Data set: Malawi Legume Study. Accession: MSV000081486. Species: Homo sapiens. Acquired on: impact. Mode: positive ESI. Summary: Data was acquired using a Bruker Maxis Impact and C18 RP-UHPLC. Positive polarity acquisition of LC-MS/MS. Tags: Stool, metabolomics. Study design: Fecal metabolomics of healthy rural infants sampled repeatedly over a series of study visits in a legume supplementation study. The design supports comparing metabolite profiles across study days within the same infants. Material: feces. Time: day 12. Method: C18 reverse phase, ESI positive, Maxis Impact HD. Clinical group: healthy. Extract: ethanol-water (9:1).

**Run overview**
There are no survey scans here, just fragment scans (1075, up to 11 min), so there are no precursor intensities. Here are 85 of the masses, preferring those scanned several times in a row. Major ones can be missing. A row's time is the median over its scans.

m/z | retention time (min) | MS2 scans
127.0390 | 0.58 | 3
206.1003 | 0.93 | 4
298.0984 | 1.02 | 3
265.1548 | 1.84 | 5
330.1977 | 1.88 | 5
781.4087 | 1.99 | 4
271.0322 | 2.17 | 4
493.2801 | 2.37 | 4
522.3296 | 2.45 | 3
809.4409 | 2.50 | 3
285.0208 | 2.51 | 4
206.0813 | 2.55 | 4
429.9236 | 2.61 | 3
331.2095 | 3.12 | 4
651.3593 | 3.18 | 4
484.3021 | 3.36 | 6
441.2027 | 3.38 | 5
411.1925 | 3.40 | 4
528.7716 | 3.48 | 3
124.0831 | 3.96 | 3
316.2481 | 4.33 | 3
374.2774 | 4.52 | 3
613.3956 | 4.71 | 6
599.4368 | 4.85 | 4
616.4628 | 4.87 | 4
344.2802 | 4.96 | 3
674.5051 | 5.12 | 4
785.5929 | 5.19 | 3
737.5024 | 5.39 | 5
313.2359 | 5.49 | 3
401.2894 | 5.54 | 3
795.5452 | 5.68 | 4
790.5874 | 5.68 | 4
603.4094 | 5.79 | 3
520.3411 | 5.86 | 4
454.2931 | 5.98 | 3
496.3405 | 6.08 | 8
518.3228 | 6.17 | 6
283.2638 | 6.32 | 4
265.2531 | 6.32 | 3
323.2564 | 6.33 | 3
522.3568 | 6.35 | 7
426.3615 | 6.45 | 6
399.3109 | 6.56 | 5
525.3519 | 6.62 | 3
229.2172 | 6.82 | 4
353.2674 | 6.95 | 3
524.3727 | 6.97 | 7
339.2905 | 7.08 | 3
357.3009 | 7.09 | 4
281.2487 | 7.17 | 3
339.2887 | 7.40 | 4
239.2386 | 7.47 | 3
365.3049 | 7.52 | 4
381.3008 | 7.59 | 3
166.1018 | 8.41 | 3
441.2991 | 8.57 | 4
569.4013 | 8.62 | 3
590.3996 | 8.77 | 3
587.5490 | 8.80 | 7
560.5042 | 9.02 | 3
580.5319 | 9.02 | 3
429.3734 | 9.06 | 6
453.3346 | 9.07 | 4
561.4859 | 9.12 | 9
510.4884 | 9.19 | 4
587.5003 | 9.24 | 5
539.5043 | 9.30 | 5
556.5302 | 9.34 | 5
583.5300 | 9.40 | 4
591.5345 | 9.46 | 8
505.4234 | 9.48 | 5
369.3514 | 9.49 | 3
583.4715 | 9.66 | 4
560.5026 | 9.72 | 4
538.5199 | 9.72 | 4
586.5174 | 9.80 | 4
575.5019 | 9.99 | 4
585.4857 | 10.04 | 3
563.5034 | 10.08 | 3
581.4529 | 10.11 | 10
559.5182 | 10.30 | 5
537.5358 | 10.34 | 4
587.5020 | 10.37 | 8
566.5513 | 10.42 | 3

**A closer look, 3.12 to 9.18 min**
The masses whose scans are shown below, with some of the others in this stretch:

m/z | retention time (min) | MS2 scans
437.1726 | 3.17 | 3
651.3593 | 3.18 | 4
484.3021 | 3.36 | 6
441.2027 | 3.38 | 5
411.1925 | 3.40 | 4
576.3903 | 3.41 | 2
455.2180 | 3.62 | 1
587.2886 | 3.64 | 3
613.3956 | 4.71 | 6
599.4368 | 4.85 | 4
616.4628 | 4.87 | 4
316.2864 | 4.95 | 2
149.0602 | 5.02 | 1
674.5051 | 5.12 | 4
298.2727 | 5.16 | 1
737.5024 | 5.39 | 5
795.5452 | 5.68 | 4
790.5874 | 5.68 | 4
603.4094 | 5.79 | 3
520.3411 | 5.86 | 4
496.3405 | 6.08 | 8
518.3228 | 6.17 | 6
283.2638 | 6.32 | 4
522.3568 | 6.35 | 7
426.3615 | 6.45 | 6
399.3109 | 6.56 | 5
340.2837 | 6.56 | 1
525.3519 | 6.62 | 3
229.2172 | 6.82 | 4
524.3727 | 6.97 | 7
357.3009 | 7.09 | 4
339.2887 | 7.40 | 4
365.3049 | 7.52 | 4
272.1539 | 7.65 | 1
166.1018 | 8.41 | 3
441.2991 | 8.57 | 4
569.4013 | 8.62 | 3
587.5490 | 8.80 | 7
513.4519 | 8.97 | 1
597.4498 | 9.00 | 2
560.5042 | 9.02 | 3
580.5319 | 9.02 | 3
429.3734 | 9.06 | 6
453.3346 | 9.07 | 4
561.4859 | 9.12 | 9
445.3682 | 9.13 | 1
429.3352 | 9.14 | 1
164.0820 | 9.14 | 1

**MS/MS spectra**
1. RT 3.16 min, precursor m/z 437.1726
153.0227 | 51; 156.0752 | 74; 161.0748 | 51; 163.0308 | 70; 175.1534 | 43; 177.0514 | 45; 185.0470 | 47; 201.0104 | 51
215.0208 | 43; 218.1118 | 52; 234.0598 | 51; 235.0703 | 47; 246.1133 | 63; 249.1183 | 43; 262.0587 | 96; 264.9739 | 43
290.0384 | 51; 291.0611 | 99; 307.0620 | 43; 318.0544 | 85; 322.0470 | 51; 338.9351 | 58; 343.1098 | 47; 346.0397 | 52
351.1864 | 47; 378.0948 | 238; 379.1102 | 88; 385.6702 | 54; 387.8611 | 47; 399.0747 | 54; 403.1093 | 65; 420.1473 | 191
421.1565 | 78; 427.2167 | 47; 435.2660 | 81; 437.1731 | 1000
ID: Ion formula probably C24H25N2O6+. A better scan would help confirm this.

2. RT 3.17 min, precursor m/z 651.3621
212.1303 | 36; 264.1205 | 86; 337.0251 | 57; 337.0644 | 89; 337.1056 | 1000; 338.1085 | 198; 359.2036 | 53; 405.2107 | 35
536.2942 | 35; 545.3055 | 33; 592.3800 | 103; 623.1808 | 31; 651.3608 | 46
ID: Ion C32H51N4O10+, likely [M+H]+ of C32H50N4O10; structure open. A better scan would help confirm this. (p = 0.86).
Peak assignments: 651.3608 C32H51N4O10+ (precursor); 359.2036 C13H31N2O9+; 337.1056 C15H17N2O7+; 264.1205 C9H18N3O6+
Possible structures for C32H50N4O10 [M+H]+ (probability): CC(C)CC(NC(=O)C(Cc1ccccc1)NCC(=O)C(O)C(O)C(O)CO)C(=O)NC(CC(C)C)C(=O)N1CCCC1C(=O)O (in silico) 0.14; not listed 0.86

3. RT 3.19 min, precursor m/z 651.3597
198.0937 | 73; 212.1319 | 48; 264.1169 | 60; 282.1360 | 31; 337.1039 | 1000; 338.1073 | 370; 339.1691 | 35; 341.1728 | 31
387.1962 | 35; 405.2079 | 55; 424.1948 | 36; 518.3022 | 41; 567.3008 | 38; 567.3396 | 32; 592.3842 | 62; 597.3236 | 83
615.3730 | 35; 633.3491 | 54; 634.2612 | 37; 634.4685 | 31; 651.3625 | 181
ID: Ion C32H51N4O10+, likely [M+H]+ of C32H50N4O10; structure open. (p = 0.87). Likely class: Carboxylic acids and derivatives. A better scan would help confirm this.
Peak assignments: 651.3625 C32H51N4O10+ (precursor); 633.3491 C32H49N4O9+ loss of H2O; 518.3022 C31H40N3O4+
Possible structures for C32H50N4O10 [M+H]+ (probability): CC(C)CC(NC(=O)C(Cc1ccccc1)NCC(=O)C(O)C(O)C(O)CO)C(=O)NC(CC(C)C)C(=O)N1CCCC1C(=O)O (in silico) 0.14; not listed 0.86

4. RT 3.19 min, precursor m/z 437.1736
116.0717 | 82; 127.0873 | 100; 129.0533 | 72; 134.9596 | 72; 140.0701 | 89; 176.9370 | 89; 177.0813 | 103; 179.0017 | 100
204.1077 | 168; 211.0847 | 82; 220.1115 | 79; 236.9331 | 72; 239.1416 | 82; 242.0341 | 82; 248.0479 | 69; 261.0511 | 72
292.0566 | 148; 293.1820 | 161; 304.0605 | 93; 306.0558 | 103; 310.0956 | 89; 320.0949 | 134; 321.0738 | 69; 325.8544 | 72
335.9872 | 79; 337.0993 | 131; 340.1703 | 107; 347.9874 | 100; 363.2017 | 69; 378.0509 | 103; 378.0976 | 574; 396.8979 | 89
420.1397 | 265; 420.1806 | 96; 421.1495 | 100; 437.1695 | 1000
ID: Ion formula probably C24H25N2O6+. A better scan would help confirm this.

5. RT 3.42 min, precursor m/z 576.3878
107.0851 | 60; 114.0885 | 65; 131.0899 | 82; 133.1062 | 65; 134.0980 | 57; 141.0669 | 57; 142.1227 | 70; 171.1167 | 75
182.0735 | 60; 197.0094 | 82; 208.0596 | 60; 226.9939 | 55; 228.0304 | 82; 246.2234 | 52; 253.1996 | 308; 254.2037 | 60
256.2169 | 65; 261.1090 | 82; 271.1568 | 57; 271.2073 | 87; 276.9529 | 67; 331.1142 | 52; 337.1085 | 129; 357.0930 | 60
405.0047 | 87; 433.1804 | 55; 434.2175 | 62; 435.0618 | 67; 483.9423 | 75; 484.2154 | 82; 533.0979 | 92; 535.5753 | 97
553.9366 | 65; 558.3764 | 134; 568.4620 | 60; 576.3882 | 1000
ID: Ion formula probably C33H54NO7+. A better scan would help confirm this.

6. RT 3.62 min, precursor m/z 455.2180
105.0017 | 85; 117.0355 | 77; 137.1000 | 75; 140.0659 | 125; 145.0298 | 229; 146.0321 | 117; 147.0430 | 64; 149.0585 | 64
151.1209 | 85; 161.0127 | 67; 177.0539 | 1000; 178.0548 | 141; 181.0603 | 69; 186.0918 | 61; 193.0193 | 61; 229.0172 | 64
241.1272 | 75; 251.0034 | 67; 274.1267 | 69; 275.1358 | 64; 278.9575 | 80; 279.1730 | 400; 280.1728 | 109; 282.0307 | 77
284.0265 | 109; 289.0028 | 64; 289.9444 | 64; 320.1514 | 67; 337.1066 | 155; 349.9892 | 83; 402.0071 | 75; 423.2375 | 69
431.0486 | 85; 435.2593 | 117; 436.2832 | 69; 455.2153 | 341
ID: Ion C25H31N2O6+, likely [M+H]+ of C25H30N2O6; structure open. (p = 0.77).
Peak assignments: 455.2153 C25H31N2O6+ (precursor); 337.1066 C20H17O5+; 320.1514 C17H22NO5+; 186.0918 C12H12NO+; 181.0603 C8H9N2O3+; 177.0539 C10H9O3+
Possible structures for C25H30N2O6 [M+H]+ (probability): COc1cc(C=CC(=O)CC(=O)C=Cc2ccc(OCCN)c(OC)c2)ccc1OCCN 0.08; COc1cc(C=CC(=O)NCCCCCNC(=O)C=Cc2ccc(O)c(OC)c2)ccc1O (in silico) 0.05; not listed 0.87

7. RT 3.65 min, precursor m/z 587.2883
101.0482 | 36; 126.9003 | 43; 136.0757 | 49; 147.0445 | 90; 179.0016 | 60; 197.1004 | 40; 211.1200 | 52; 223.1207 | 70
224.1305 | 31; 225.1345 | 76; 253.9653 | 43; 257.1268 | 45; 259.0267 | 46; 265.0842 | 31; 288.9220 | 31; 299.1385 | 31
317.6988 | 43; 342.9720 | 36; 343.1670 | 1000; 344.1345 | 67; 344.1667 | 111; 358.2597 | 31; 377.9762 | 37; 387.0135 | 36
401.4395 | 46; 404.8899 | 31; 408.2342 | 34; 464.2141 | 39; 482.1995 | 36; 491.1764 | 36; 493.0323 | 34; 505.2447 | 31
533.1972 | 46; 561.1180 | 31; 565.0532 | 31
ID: Ion formula probably C33H39N4O6+. (p = 0.55).
Peak assignments: 344.1667 C23H22NO2+; 343.1670 C19H23N2O4+; 211.1200 C9H15N4O2+; 147.0445 C9H7O2+; 136.0757 C8H10NO+

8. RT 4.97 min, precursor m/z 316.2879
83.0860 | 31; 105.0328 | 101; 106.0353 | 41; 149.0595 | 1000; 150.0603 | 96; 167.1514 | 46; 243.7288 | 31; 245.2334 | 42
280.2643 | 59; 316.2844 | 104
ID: Ion formula probably C18H38NO3+.

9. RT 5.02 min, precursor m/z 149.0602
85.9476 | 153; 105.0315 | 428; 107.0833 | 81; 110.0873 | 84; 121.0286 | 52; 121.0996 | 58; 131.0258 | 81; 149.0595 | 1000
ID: Ion formula probably C9H9O2+.

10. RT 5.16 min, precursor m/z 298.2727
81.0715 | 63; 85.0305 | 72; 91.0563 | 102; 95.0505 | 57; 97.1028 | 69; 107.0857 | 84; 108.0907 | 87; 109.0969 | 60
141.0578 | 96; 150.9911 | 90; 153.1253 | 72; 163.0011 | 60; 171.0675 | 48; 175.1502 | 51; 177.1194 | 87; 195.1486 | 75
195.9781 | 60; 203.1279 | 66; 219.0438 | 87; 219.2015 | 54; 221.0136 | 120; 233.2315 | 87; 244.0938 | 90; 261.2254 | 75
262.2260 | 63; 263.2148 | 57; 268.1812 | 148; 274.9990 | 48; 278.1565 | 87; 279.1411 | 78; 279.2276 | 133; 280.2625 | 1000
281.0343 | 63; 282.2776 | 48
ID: Ion formula C18H36NO2+; adduct and structure open. A better scan would help confirm this. (p = 0.96).
Peak assignments: 280.2625 C18H34NO+ loss of H2O; 107.0857 C8H11+

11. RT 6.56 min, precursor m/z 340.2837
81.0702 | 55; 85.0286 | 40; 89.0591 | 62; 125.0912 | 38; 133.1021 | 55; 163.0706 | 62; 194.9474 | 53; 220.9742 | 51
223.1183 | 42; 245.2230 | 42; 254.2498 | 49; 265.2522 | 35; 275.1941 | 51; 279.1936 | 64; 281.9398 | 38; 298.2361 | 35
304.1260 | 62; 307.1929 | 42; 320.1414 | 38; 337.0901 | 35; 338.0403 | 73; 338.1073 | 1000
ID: By mass alone: 133.1021 C10H13+, 89.0591 C4H9O2+, 81.0702 C6H9+. No formula scored well. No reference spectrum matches.

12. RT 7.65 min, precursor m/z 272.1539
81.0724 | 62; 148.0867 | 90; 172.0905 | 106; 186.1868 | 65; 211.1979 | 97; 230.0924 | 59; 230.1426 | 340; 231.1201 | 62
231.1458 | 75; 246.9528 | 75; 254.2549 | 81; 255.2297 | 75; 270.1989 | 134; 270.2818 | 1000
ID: Neutral losses: C2H2O to 230.1426. No formula scored well. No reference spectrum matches.

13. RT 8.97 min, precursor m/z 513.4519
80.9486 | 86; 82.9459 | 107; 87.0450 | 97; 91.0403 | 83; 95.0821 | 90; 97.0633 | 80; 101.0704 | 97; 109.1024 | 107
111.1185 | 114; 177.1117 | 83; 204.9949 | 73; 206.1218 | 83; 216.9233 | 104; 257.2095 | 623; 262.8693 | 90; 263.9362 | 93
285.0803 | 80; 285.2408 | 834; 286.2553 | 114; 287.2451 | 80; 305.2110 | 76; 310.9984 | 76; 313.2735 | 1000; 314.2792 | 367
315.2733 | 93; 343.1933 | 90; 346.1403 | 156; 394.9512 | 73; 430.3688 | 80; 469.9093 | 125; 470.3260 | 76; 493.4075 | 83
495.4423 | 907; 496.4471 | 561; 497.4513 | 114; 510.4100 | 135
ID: Ion C31H61O5+, likely [M+H]+ of C31H60O5; structure open.

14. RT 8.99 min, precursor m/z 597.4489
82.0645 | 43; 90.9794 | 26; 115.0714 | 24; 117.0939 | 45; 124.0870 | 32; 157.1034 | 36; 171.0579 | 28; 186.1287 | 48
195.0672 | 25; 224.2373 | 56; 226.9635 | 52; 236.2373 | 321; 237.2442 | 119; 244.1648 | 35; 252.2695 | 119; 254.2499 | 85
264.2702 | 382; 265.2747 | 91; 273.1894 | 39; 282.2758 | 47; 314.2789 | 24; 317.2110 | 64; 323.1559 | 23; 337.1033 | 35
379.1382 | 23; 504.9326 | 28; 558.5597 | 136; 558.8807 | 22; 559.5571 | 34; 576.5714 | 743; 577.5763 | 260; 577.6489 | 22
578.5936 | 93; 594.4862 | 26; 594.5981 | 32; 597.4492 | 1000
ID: Ion formula probably C36H62NaO5+. Another ion of the same compound would help confirm this. Some main peaks are unassigned, so the spectrum may be mixed.

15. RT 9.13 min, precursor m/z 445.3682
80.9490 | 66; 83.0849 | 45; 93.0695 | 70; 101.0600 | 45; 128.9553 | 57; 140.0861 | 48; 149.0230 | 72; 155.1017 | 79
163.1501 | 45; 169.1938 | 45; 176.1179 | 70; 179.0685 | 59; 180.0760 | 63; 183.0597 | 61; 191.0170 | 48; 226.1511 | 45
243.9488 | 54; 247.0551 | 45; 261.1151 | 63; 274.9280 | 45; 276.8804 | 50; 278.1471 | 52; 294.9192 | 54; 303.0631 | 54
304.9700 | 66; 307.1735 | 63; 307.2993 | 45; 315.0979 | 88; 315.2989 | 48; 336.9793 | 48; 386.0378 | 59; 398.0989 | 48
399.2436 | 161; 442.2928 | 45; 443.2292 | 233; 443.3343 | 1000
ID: Ion formula probably C29H49O3+. The call may need more than this one scan.

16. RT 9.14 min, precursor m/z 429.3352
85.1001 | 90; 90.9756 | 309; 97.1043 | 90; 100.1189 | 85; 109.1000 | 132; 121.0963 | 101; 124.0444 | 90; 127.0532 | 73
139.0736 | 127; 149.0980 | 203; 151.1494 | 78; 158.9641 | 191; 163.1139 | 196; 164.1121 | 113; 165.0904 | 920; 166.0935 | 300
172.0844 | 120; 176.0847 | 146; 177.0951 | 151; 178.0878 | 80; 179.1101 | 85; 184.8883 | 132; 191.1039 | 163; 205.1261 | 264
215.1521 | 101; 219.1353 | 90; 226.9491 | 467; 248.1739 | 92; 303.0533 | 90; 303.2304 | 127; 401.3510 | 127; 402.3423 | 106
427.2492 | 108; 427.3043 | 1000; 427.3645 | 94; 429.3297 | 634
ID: Ion formula probably C28H45O3+. The call may need more than this one scan.

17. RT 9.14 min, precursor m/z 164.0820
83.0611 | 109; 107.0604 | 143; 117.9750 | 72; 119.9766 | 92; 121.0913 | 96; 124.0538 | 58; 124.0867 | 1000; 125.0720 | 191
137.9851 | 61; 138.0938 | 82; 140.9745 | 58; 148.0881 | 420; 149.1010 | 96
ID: Ranked ion formulas (unconfirmed): C8H10N3O+ 0.83. The first would be C8H9N3O as [M+H]+. If C8H10N3O+: fragments: 125.0720 C6H9N2O+, 107.0604 C6H7N2+, 83.0611 C4H7N2+. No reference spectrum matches.

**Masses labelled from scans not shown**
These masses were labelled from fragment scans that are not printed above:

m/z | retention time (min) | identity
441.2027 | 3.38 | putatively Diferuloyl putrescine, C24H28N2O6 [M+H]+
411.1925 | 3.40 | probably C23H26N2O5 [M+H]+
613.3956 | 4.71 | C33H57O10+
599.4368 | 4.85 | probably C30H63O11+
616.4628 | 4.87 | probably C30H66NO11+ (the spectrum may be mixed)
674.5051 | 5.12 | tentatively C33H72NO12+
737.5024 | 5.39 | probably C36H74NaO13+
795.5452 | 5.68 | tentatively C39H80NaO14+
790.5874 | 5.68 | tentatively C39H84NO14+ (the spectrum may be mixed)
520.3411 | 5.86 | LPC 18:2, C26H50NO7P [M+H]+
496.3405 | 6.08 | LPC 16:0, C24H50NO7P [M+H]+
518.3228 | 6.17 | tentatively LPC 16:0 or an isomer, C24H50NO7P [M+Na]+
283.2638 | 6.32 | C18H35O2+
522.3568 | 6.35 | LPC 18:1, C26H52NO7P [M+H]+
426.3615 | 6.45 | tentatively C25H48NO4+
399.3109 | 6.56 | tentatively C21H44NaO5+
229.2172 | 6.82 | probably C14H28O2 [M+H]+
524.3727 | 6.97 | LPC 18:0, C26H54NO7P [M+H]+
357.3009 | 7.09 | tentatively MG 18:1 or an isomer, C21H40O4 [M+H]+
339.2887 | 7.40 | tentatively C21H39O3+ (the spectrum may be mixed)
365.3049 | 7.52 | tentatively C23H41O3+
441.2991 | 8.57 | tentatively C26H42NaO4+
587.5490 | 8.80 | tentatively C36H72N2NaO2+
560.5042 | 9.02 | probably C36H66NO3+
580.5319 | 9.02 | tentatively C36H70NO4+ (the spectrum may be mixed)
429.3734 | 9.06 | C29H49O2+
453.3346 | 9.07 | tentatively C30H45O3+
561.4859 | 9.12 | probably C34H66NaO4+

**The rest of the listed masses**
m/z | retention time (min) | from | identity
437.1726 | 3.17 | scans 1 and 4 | tentatively C24H25N2O6+
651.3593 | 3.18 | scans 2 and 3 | probably C32H50N4O10 [M+H]+
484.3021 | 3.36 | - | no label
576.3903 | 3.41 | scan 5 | tentatively C33H54NO7+
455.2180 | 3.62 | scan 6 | probably C25H30N2O6 [M+H]+
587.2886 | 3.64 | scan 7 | tentatively C33H39N4O6+
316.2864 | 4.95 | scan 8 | tentatively C18H38NO3+
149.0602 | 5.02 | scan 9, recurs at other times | tentatively C9H9O2+ (perhaps background, or a peak's tail)
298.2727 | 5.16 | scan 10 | probably C18H36NO2+
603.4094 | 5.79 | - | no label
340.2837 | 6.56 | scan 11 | no label
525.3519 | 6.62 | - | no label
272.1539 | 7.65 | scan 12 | no label
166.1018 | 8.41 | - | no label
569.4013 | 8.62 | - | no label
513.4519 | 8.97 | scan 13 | probably C31H60O5 [M+H]+
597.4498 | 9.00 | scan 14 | tentatively C36H62NaO5+ (the spectrum may be mixed)
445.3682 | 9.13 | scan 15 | tentatively C29H49O3+
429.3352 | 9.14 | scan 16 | tentatively C28H45O3+
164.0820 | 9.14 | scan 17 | no label